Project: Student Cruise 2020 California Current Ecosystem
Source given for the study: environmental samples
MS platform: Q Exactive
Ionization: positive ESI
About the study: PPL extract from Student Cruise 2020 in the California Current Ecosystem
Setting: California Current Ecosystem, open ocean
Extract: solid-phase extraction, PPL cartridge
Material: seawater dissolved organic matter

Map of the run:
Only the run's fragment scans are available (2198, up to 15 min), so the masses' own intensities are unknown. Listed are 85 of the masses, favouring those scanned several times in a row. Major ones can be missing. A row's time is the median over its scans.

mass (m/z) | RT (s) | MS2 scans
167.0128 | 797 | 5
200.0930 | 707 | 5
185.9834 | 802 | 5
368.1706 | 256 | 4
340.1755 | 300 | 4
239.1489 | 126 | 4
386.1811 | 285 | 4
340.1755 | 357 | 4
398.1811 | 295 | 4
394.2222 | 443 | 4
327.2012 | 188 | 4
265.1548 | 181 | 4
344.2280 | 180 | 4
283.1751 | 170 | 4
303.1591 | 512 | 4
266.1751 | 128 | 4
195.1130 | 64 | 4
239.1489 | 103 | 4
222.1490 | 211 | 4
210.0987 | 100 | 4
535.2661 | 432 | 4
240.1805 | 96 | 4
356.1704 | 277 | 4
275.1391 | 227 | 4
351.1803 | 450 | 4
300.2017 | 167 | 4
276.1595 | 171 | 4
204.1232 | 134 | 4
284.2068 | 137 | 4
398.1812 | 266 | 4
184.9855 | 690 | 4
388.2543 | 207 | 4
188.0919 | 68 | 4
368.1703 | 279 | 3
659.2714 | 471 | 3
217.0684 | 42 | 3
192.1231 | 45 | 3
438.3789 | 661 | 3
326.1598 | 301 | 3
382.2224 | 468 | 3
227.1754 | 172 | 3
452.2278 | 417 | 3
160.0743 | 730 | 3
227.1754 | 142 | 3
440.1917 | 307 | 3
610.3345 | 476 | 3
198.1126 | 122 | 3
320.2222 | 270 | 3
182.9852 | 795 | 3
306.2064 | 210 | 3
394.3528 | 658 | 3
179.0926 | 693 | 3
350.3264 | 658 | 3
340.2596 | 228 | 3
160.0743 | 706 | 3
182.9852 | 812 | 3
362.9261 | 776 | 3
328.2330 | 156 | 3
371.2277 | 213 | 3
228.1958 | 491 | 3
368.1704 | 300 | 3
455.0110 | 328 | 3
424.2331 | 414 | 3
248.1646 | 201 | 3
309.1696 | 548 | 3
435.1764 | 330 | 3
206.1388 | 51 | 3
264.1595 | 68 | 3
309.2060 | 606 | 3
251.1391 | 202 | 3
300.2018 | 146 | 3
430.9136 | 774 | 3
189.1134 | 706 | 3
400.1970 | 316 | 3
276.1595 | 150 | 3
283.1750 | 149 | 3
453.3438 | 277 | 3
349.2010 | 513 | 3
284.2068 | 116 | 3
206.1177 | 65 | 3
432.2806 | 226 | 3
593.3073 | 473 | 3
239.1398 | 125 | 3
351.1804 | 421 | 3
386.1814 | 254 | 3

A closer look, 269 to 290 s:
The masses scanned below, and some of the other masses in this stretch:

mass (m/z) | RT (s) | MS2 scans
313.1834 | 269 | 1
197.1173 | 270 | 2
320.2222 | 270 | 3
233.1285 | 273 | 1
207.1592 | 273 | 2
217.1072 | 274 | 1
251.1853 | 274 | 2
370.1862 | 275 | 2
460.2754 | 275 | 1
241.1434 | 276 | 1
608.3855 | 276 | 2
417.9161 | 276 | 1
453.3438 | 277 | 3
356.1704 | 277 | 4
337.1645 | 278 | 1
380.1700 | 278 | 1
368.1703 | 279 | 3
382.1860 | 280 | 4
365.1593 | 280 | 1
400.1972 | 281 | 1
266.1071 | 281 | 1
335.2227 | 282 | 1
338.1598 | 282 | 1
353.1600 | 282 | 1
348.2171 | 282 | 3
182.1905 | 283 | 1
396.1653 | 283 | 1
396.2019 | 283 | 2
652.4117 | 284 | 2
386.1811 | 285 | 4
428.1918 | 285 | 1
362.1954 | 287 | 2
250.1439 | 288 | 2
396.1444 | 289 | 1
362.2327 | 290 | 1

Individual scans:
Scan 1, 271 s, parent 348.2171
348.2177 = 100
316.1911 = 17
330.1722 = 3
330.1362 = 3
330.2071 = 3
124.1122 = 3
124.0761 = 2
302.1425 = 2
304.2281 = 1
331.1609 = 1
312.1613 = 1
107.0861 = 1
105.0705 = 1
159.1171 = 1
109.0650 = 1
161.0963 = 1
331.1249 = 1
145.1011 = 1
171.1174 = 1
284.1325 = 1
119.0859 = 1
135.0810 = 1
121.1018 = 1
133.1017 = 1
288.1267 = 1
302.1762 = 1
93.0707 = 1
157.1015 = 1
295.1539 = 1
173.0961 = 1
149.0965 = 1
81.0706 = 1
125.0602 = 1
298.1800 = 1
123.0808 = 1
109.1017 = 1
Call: Likely formula C20H29NO4 ([M+H]+, ion C20H30NO4+). Confidence 0.72.
Peak formulas, by exact mass:
  81.0706 C6H9+
  93.0707 C7H9+
  105.0705 C8H9+
  107.0861 C8H11+
  109.0650 C7H9O+
  109.1017 C8H13+
  119.0859 C9H11+
  123.0808 C8H11O+
  124.0761 C7H10NO+
  124.1122 C8H14N+
  125.0602 C7H9O2+
  135.0810 C9H11O+
  149.0965 C10H13O+ loss of C10H17NO3
  157.1015 C12H13+ loss of C8H17NO4
  159.1171 C12H15+ loss of C8H15NO4
  161.0963 C11H13O+ loss of C9H17NO3
  171.1174 C13H15+ loss of C7H15NO4
  173.0961 C12H13O+ loss of C8H17NO3
  302.1762 C18H24NO3+ loss of C2H6O
  304.2281 C19H30NO2+ loss of CO2
  316.1911 C19H26NO3+ loss of CH4O
  330.2071 C20H28NO3+ loss of H2O
  348.2177 precursor

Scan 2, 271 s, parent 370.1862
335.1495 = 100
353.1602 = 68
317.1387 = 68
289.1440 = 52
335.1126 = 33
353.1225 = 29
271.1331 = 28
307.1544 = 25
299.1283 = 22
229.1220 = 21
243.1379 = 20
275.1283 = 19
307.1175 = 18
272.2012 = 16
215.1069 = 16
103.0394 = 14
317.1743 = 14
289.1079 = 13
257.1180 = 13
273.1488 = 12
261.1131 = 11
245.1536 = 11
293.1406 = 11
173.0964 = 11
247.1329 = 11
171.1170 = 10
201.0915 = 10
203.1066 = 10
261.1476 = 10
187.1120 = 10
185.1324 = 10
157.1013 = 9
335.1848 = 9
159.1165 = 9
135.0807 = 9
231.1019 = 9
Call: Likely formula C18H24O7 ([M+NH4]+, ion C18H28NO7+). Confidence 0.98.
Peak formulas, by exact mass:
  103.0394 C4H7O3+
  135.0807 C9H11O+
  157.1013 C12H13+
  159.1165 C12H15+
  171.1170 C13H15+ loss of C5H13NO7
  173.0964 C12H13O+ loss of C6H15NO6
  185.1324 C14H17+ loss of C4H11NO7
  187.1120 C13H15O+ loss of C5H13NO6
  201.0915 C13H13O2+
  203.1066 C13H15O2+ loss of C5H13NO5
  243.1379 C16H19O2+
  245.1536 C16H21O2+ loss of C2H7NO5
  247.1329 C15H19O3+ loss of C3H9NO4
  257.1180 C16H17O3+
  261.1131 C15H17O4+
  271.1331 C17H19O3+
  273.1488 C17H21O3+
  275.1283 C16H19O4+
  289.1079 C16H17O5+
  289.1440 C17H21O4+
  299.1283 C18H19O4+
  307.1544 C17H23O5+ loss of CH5NO2
  317.1387 C18H21O5+ loss of 2 H2O + NH3
  335.1495 C18H23O6+ loss of H2O + NH3
  353.1602 C18H25O7+ loss of NH3

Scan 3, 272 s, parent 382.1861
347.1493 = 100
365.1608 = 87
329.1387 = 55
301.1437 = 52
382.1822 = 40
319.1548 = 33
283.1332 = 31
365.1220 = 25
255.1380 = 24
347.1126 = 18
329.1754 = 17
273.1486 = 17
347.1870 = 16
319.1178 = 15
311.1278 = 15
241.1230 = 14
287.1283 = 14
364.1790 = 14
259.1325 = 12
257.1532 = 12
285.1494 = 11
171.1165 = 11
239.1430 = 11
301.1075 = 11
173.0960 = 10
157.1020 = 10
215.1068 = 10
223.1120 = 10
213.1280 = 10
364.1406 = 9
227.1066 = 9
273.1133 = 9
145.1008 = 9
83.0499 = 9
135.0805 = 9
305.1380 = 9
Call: Composition C19H28NO7+; not identified further. Confidence 1.00.
Peak formulas, by exact mass:
  83.0499 C5H7O+
  135.0805 C9H11O+
  157.1020 C12H13+
  171.1165 C13H15+
  173.0960 C12H13O+
  213.1280 C15H17O+ loss of C4H11NO6
  215.1068 C14H15O2+ loss of C5H13NO5
  223.1120 C16H15O+
  239.1430 C17H19O+
  241.1230 C16H17O2+
  255.1380 C17H19O2+
  273.1133 C16H17O4+
  273.1486 C17H21O3+ loss of C2H7NO4
  283.1332 C18H19O3+
  285.1494 C18H21O3+
  287.1283 C17H19O4+
  301.1075 C17H17O5+
  301.1437 C18H21O4+
  311.1278 C19H19O4+
  319.1178 C17H19O6+
  319.1548 C18H23O5+ loss of CH5NO2
  329.1387 C19H21O5+ loss of 2 H2O + NH3
  347.1493 C19H23O6+ loss of H2O + NH3
  365.1608 C19H25O7+ loss of NH3

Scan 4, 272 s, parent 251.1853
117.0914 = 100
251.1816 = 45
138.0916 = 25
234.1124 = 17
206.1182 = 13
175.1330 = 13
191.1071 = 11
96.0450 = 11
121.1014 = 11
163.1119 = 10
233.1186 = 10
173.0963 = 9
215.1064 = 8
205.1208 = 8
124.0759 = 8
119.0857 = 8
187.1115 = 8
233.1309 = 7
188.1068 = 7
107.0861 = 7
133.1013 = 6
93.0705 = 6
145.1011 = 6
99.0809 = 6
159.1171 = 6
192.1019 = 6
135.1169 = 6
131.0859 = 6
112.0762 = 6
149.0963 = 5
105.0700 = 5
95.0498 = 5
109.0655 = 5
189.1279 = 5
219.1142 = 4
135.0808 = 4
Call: Likely formula C12H26O5 ([M+H]+, ion C12H27O5+). Confidence 0.95. Class: Organooxygen compounds.
Peak formulas, by exact mass:
  93.0705 C7H9+
  95.0498 C6H7O+
  99.0809 C6H11O+
  105.0700 C8H9+
  107.0861 C8H11+
  109.0655 C7H9O+
  117.0914 C6H13O2+ loss of C6H14O3
  119.0857 C9H11+
  131.0859 C10H11+
  135.0808 C9H11O+
  135.1169 C10H15+
  149.0963 C10H13O+
  163.1119 C11H15O+
  175.1330 C9H19O3+ loss of C3H8O2

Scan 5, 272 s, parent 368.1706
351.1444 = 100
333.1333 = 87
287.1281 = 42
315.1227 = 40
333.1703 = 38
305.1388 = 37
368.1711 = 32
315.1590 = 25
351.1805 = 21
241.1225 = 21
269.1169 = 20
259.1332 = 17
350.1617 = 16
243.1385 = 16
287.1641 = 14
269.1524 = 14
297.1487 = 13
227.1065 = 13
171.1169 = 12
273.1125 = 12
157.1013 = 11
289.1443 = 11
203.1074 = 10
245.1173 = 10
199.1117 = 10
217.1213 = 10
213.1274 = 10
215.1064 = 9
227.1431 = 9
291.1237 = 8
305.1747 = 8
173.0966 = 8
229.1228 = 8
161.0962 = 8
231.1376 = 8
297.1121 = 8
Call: Composition C18H26NO7+; not identified further. Confidence 1.00.
Peak formulas, by exact mass:
  157.1013 C12H13+
  161.0962 C11H13O+
  171.1169 C13H15+ loss of C5H11NO7
  173.0966 C12H13O+ loss of C6H13NO6
  199.1117 C14H15O+ loss of C4H11NO6
  203.1074 C13H15O2+ loss of C5H11NO5
  213.1274 C15H17O+ loss of C3H9NO6
  215.1064 C14H15O2+ loss of C4H11NO5
  227.1065 C15H15O2+
  227.1431 C16H19O+ loss of C2H7NO6
  229.1228 C15H17O2+ loss of C3H9NO5
  241.1225 C16H17O2+
  243.1385 C16H19O2+ loss of C2H7NO5
  245.1173 C15H17O3+ loss of C3H9NO4
  259.1332 C16H19O3+ loss of C2H7NO4
  273.1125 C16H17O4+
  287.1281 C17H19O4+
  289.1443 C17H21O4+ loss of CH5NO3
  291.1237 C16H19O5+ loss of C2H7NO2
  297.1121 C18H17O4+
  305.1388 C17H21O5+ loss of CH5NO2
  315.1227 C18H19O5+ loss of 2 H2O + NH3
  333.1333 C18H21O6+ loss of H2O + NH3
  350.1617 C18H24NO6+ loss of H2O
  351.1444 C18H23O7+ loss of NH3
  368.1711 precursor

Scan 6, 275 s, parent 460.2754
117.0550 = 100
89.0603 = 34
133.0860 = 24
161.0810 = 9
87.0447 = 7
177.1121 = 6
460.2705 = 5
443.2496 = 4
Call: [M+NH4]+ of C19H38O11, probably COC(=O)COCCOCCOCCOCCOCCOCCOCCOCCO. Confidence 0.74. Class: Carboxylic acids and derivatives.
Peak formulas, by exact mass:
  87.0447 C4H7O2+
  89.0603 C4H9O2+ from *CCOCCO
  117.0550 C5H9O3+
  161.0810 C7H13O4+
  177.1121 C8H17O4+ from *CCOCCOCCOCCO
  443.2496 C19H39O11+ loss of NH3
Possible structures for C19H38O11 [M+NH4]+ (probability):
  COC(=O)COCCOCCOCCOCCOCCOCCOCCOCCO (74%)
  O=C(O)CCOCCOCCOCCOCCOCCOCCOCCOCCO (5%)
  other (21%)

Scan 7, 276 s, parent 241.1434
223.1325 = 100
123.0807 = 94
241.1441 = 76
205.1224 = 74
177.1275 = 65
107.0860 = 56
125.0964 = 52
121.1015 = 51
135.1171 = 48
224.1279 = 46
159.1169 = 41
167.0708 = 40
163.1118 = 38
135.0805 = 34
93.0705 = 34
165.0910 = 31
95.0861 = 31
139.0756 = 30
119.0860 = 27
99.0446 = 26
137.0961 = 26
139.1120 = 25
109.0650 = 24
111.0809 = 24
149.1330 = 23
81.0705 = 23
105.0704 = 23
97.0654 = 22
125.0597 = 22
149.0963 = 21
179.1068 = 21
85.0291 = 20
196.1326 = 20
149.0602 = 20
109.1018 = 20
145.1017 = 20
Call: Likely formula C13H20O4 ([M+H]+, ion C13H21O4+). Confidence 0.81.
Peak formulas, by exact mass:
  81.0705 C6H9+ loss of C7H12O4
  85.0291 C4H5O2+ loss of C9H16O2
  93.0705 C7H9+ loss of C6H12O4
  95.0861 C7H11+ loss of C6H10O4
  97.0654 C6H9O+ loss of C7H12O3
  99.0446 C5H7O2+ loss of C8H14O2
  105.0704 C8H9+ loss of C5H12O4
  107.0860 C8H11+ loss of C5H10O4
  109.0650 C7H9O+ loss of C6H12O3
  109.1018 C8H13+ loss of C5H8O4
  111.0809 C7H11O+ loss of C6H10O3
  119.0860 C9H11+ loss of C4H10O4
  123.0807 C8H11O+ loss of C5H10O3
  125.0597 C7H9O2+ loss of C6H12O2
  125.0964 C8H13O+ loss of C5H8O3
  135.0805 C9H11O+ loss of C4H10O3
  135.1171 C10H15+ loss of C3H6O4
  137.0961 C9H13O+ loss of C4H8O3
  139.0756 C8H11O2+ loss of C5H10O2
  139.1120 C9H15O+ loss of C4H6O3
  149.0963 C10H13O+ loss of C3H8O3
  149.1330 C11H17+ loss of C2H4O4
  159.1169 C12H15+
  163.1118 C11H15O+ loss of C2H6O3
  165.0910 C10H13O2+ loss of C3H8O2
  167.0708 C9H11O3+ loss of C4H10O
  177.1275 C12H17O+ loss of CH2O2 + H2O
  179.1068 C11H15O2+ loss of C2H6O2
  205.1224 C13H17O2+ loss of 2 H2O
  241.1441 precursor

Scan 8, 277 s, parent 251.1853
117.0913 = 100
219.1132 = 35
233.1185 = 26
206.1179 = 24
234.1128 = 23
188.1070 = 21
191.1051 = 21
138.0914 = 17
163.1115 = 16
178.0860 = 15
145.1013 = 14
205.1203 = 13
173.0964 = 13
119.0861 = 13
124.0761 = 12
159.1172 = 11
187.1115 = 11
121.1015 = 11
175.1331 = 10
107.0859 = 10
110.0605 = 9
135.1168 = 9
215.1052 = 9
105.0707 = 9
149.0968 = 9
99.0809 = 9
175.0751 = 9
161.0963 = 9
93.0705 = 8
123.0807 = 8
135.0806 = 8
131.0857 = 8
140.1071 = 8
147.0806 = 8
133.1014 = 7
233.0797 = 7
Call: Fragments with one fitting formula: 140.1071 C8H14NO+, 138.0914 C8H12NO+, 124.0761 C7H10NO+, 119.0861 C9H11+, 117.0913 C6H13O2+, 110.0605 C6H8NO+, 105.0707 C8H9+, 93.0705 C7H9+.

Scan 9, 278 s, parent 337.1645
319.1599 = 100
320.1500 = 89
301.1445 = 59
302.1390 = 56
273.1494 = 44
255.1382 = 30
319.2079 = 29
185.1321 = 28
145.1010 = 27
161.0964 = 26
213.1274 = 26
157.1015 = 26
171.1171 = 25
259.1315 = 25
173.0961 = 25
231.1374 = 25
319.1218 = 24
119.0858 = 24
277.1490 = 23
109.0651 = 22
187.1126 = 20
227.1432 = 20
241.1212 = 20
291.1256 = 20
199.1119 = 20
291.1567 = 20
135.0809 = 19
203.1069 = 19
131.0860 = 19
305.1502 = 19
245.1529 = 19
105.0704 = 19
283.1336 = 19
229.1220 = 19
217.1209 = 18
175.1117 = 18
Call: Likely formula C18H24O6 ([M+H]+, ion C18H25O6+). Confidence 0.92.
Peak formulas, by exact mass:
  105.0704 C8H9+
  109.0651 C7H9O+
  119.0858 C9H11+
  131.0860 C10H11+
  135.0809 C9H11O+
  157.1015 C12H13+ loss of C6H12O6
  161.0964 C11H13O+ loss of C7H12O5
  171.1171 C13H15+ loss of C5H10O6
  173.0961 C12H13O+ loss of C6H12O5
  175.1117 C12H15O+ loss of C6H10O5
  187.1126 C13H15O+ loss of C5H10O5
  199.1119 C14H15O+ loss of C4H10O5
  203.1069 C13H15O2+ loss of C5H10O4
  213.1274 C15H17O+ loss of C3H8O5
  227.1432 C16H19O+ loss of C2H6O5
  255.1382 C17H19O2+
  273.1494 C17H21O3+ loss of CH2O2 + H2O
  283.1336 C18H19O3+ loss of 3 H2O
  301.1445 C18H21O4+ loss of 2 H2O

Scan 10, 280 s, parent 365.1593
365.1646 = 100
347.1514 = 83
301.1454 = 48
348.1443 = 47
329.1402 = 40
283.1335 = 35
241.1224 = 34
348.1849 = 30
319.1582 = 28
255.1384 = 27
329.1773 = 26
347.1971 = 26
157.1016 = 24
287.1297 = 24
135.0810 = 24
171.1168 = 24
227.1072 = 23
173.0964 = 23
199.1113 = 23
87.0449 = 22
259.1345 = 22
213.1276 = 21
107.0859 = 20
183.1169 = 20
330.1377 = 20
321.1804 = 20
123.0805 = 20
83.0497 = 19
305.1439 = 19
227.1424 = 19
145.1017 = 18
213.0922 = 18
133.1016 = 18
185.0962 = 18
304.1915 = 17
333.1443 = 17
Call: Likely formula C19H24O7 ([M+H]+, ion C19H25O7+). Confidence 0.90.
Peak formulas, by exact mass:
  83.0497 C5H7O+
  87.0449 C4H7O2+
  107.0859 C8H11+
  123.0805 C8H11O+
  135.0810 C9H11O+
  157.1016 C12H13+
  171.1168 C13H15+ loss of C6H10O7
  173.0964 C12H13O+ loss of C7H12O6
  183.1169 C14H15+ loss of C5H10O7
  185.0962 C13H13O+ loss of C6H12O6
  213.0922 C14H13O2+ loss of C5H12O5
  213.1276 C15H17O+ loss of C4H8O6
  227.1072 C15H15O2+ loss of C4H10O5
  241.1224 C16H17O2+ loss of C3H8O5
  255.1384 C17H19O2+ loss of C2H6O5
  259.1345 C16H19O3+ loss of C3H6O4
  283.1335 C18H19O3+
  287.1297 C17H19O4+ loss of C2H6O3
  301.1454 C18H21O4+ loss of CH2O2 + H2O
  329.1402 C19H21O5+ loss of 2 H2O
  365.1646 precursor

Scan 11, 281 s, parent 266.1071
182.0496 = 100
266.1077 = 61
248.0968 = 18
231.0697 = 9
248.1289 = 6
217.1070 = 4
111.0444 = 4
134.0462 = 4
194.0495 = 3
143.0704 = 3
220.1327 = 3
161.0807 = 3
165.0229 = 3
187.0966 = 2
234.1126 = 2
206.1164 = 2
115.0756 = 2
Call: [M+H]+ of C11H15N5OS, probably CSc1nc(NCC=C(C)CO)c2[nH]cnc2n1. Confidence 0.77. Class: Imidazopyrimidines.
Peak formulas, by exact mass:
  182.0496 C6H8N5S+ from *Nc1nc(SC)nc2nc[nH]c12
  231.0697 C11H11N4S+ loss of H2O + NH3
  248.0968 C11H14N5S+ loss of H2O
  266.1077 precursor
Possible structures for C11H15N5OS [M+H]+ (probability):
  CSc1nc(NCC=C(C)CO)c2[nH]cnc2n1 (77%)
  other (23%)

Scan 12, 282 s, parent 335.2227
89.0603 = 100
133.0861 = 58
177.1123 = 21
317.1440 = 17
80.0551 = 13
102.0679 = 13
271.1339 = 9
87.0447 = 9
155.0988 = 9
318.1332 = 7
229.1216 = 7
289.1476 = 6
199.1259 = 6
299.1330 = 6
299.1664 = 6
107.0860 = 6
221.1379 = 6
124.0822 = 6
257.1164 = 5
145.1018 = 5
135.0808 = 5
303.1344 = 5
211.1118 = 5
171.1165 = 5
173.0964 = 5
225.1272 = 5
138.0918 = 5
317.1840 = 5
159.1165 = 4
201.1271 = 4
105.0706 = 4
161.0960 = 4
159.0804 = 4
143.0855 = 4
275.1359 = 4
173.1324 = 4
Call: Likely formula C20H30O4 ([M+H]+, ion C20H31O4+). Confidence 0.78.
Peak formulas, by exact mass:
  87.0447 C4H7O2+
  105.0706 C8H9+
  107.0860 C8H11+
  135.0808 C9H11O+
  143.0855 C11H11+ loss of C9H20O4
  159.0804 C11H11O+ loss of C9H20O3
  159.1165 C12H15+ loss of C8H16O4
  161.0960 C11H13O+ loss of C9H18O3
  171.1165 C13H15+ loss of C7H16O4
  173.0964 C12H13O+ loss of C8H18O3
  173.1324 C13H17+ loss of C7H14O4
  201.1271 C14H17O+ loss of C6H14O3

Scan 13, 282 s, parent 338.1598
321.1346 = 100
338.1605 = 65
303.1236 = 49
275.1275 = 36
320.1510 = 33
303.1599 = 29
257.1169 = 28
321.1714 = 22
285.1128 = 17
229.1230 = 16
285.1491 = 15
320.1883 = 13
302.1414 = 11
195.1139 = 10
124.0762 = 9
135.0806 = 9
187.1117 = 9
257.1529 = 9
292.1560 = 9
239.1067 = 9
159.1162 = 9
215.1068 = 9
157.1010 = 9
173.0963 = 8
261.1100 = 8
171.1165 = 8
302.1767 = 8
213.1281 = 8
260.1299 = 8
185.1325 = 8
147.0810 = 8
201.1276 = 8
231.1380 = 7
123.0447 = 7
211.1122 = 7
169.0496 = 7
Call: Composition C17H24NO6+; not identified further. Confidence 1.00.
Peak formulas, by exact mass:
  123.0447 C7H7O2+
  135.0806 C9H11O+
  147.0810 C10H11O+ loss of C7H13NO5
  157.1010 C12H13+ loss of C5H11NO6
  169.0496 C8H9O4+ loss of C9H15NO2
  171.1165 C13H15+ loss of C4H9NO6
  173.0963 C12H13O+ loss of C5H11NO5
  185.1325 C14H17+ loss of C3H7NO6
  187.1117 C13H15O+ loss of C4H9NO5
  201.1276 C14H17O+ loss of C3H7NO5
  211.1122 C15H15O+
  213.1281 C15H17O+ loss of C2H7NO5
  215.1068 C14H15O2+ loss of C3H9NO4
  229.1230 C15H17O2+ loss of C2H7NO4
  231.1380 C15H19O2+ loss of C2H5NO4
  239.1067 C16H15O2+
  260.1299 C15H18NO3+ loss of C2H6O3
  285.1128 C17H17O4+ loss of 2 H2O + NH3
  292.1560 C16H22NO4+ loss of CH2O2
  303.1236 C17H19O5+ loss of H2O + NH3
  320.1510 C17H22NO5+ loss of H2O
  321.1346 C17H21O6+ loss of NH3
  338.1605 precursor

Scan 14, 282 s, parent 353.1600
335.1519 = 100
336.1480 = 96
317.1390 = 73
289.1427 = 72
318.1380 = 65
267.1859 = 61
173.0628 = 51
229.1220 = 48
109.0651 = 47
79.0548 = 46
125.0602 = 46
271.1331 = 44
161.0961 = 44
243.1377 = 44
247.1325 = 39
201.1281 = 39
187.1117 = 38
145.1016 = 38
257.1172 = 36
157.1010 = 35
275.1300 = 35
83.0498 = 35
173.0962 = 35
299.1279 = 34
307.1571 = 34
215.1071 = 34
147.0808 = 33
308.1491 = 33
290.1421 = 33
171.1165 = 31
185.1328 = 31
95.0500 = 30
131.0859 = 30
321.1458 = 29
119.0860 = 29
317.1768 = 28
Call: Likely formula C18H24O7 ([M+H]+, ion C18H25O7+). Confidence 0.94.
Peak formulas, by exact mass:
  79.0548 C6H7+
  83.0498 C5H7O+
  95.0500 C6H7O+
  109.0651 C7H9O+
  119.0860 C9H11+
  125.0602 C7H9O2+
  131.0859 C10H11+
  147.0808 C10H11O+
  157.1010 C12H13+ loss of C6H12O7
  161.0961 C11H13O+ loss of C7H12O6
  171.1165 C13H15+ loss of C5H10O7
  173.0962 C12H13O+ loss of C6H12O6
  185.1328 C14H17+ loss of C4H8O7
  187.1117 C13H15O+ loss of C5H10O6
  201.1281 C14H17O+ loss of C4H8O6
  215.1071 C14H15O2+ loss of C4H10O5
  257.1172 C16H17O3+
  271.1331 C17H19O3+
  299.1279 C18H19O4+ loss of 3 H2O
  317.1390 C18H21O5+ loss of 2 H2O

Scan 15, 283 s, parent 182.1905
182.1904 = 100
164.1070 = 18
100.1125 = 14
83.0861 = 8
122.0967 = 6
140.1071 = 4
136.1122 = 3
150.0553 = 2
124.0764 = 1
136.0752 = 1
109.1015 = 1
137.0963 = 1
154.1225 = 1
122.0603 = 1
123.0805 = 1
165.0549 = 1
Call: Composition C12H24N+; not identified further.

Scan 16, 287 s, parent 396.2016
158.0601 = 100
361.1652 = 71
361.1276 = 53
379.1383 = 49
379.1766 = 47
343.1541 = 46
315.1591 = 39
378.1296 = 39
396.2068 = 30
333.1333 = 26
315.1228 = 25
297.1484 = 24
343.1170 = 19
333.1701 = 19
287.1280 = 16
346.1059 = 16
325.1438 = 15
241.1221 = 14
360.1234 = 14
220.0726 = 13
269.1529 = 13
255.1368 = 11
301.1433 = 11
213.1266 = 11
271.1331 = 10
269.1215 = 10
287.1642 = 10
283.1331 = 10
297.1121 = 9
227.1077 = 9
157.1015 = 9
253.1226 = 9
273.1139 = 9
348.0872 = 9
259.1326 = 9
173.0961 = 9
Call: Composition C20H30NO7+; not identified further. Confidence 1.00.
Peak formulas, by exact mass:
  157.1015 C12H13+
  158.0601 C10H8NO+
  173.0961 C12H13O+
  253.1226 C17H17O2+
  271.1331 C17H19O3+
  283.1331 C18H19O3+
  287.1280 C17H19O4+
  287.1642 C18H23O3+ loss of C2H7NO4
  315.1228 C18H19O5+
  315.1591 C19H23O4+
  325.1438 C20H21O4+
  333.1333 C18H21O6+
  333.1701 C19H25O5+ loss of CH5NO2
  343.1541 C20H23O5+ loss of 2 H2O + NH3
  361.1652 C20H25O6+ loss of H2O + NH3
  379.1766 C20H27O7+ loss of NH3
  396.2068 precursor

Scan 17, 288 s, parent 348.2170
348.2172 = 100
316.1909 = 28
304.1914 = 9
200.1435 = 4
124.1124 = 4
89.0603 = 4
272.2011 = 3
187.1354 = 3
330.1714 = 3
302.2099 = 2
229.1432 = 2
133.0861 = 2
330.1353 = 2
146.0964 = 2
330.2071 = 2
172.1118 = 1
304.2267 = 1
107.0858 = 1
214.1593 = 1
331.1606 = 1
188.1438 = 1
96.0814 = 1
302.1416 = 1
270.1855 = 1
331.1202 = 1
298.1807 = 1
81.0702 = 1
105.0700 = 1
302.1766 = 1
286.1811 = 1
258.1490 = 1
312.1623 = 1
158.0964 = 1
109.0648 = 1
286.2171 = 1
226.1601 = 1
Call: Composition C20H30NO4+; not identified further. Confidence 1.00.
Peak formulas, by exact mass:
  107.0858 C8H11+
  124.1124 C8H14N+
  146.0964 C10H12N+
  172.1118 C12H14N+ loss of C8H16O4
  187.1354 C13H17N+•
  200.1435 C14H18N+ loss of C6H12O4
  214.1593 C15H20N+ loss of C5H10O4
  272.2011 C18H26NO+ loss of C2H4O3
  304.1914 C18H26NO3+ loss of C2H4O
  316.1909 C19H26NO3+ loss of CH4O
  330.2071 C20H28NO3+ loss of H2O
  348.2172 precursor

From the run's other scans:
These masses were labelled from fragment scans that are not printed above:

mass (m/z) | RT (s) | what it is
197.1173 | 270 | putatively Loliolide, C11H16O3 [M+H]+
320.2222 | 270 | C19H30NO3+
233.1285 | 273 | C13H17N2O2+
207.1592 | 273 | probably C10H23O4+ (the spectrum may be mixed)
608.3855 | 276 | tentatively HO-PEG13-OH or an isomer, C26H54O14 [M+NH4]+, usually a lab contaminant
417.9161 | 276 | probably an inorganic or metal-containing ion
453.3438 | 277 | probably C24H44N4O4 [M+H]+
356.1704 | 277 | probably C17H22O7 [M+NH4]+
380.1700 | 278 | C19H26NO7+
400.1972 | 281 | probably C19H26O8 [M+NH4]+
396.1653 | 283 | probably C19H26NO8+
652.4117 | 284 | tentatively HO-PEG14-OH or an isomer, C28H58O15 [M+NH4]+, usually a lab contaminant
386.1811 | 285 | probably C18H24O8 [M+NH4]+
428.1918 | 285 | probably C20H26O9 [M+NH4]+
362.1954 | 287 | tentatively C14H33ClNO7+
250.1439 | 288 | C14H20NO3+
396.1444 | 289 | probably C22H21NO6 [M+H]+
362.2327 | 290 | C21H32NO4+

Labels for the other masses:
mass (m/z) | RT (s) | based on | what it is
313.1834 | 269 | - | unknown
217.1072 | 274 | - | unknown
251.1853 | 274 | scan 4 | probably C12H26O5 [M+H]+
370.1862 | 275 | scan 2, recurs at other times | probably C18H24O7 [M+NH4]+ (perhaps background, or a peak's tail)
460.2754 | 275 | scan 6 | likely COC(=O)COCCOCCOCCOCCOCCOCCOCCOCCO, C19H38O11 [M+NH4]+, usually a lab contaminant
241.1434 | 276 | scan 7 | probably C13H20O4 [M+H]+
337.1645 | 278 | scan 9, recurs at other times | probably C18H24O6 [M+H]+ (perhaps background, or a peak's tail)
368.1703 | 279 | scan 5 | C18H26NO7+
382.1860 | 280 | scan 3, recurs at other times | C19H28NO7+ (perhaps background, or a peak's tail)
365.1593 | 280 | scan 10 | probably C19H24O7 [M+H]+
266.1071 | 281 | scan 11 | likely CSc1nc(NCC=C(C)CO)c2[nH]cnc2n1, C11H15N5OS [M+H]+
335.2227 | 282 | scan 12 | probably C20H30O4 [M+H]+, in a PEG-type series, so probably a contaminant
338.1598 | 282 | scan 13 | C17H24NO6+
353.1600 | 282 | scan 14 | probably C18H24O7 [M+H]+
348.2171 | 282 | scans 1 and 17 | probably C20H29NO4 [M+H]+
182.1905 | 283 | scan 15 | probably C12H24N+
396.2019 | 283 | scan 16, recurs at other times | C20H30NO7+ (perhaps background, or a peak's tail)